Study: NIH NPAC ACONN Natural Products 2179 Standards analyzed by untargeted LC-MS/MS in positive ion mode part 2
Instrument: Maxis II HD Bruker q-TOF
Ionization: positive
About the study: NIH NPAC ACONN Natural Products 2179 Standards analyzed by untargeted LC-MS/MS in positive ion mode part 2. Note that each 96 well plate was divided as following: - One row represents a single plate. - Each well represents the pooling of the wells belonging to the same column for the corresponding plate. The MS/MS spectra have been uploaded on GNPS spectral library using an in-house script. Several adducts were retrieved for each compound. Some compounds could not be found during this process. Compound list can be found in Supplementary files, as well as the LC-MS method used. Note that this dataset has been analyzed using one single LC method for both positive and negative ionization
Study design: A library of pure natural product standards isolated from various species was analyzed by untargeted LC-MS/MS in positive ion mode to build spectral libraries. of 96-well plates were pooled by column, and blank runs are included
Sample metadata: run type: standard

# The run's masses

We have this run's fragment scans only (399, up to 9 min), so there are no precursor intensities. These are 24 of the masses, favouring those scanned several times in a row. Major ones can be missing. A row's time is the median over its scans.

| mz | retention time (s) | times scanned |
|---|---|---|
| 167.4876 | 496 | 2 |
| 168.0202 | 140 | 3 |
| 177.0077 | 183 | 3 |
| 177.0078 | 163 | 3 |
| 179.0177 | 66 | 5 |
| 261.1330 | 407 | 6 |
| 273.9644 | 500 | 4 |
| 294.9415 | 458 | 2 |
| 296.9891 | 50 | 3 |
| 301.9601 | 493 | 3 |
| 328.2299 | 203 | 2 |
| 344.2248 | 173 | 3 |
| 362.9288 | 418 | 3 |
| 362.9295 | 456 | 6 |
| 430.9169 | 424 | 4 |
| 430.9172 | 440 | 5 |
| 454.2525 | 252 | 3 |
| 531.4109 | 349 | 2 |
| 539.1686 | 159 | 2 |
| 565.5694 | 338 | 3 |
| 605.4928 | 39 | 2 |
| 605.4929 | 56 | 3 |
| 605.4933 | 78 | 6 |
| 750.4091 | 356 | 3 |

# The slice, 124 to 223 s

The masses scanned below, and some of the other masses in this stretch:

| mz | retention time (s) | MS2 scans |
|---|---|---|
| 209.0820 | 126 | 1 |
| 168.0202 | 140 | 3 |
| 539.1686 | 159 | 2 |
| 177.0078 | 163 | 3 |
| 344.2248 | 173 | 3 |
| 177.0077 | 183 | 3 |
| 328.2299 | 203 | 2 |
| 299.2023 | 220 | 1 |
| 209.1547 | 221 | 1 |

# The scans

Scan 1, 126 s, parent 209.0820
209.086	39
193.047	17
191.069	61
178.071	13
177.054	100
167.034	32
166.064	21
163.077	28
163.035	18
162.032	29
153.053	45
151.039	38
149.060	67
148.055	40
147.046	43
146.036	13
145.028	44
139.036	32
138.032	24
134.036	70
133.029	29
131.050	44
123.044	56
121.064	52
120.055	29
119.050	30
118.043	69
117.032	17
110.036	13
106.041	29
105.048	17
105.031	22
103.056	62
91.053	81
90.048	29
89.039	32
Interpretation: Assigned product ions: 177.054 C10H9O3+, 91.053 C7H7+. The ion is C11H13O4+.

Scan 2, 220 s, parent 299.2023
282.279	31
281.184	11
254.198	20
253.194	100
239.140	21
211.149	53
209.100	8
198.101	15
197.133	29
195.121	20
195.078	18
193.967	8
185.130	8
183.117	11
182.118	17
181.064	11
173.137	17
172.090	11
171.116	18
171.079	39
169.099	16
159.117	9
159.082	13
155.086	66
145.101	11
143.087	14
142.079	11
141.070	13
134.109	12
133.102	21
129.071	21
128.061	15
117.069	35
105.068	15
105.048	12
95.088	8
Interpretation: Peaks explained: 253.194 C19H25+, 211.149 C16H19+, 171.079 C12H11O+, 155.086 C12H11+. The ion is C20H27O2+.
Ranked candidates for C20H28O3 [M+H-H2O]+:
CC(C)c1ccc2c(c1)C(O)CC1C(C)(C(=O)O)CCCC21C: 0.23
not listed: 0.77

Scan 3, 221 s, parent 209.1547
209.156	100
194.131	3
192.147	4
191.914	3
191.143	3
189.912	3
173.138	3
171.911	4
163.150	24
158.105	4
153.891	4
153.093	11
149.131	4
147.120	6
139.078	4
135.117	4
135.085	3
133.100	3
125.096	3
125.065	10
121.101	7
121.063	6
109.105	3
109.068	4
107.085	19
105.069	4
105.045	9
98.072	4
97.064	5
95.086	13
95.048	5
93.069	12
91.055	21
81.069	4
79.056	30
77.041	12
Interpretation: Fragment formulas: 163.150 C12H19+, 107.085 C8H11+, 91.055 C7H7+, 79.056 C6H7+. The ion is C13H21O2+.
Ranked candidates for C13H20O2 [M+H]+:
CC1(C)CCCC2(C)C(C(=O)O)=CCC12: 0.14
not listed: 0.86

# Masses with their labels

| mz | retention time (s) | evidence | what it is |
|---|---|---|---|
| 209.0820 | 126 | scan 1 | C11H13O4+ |
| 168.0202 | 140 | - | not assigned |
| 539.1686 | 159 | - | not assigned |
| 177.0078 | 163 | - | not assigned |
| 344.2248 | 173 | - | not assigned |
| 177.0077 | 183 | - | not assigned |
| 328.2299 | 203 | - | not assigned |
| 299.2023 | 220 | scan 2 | C20H27O2+ |
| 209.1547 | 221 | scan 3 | C13H21O2+ |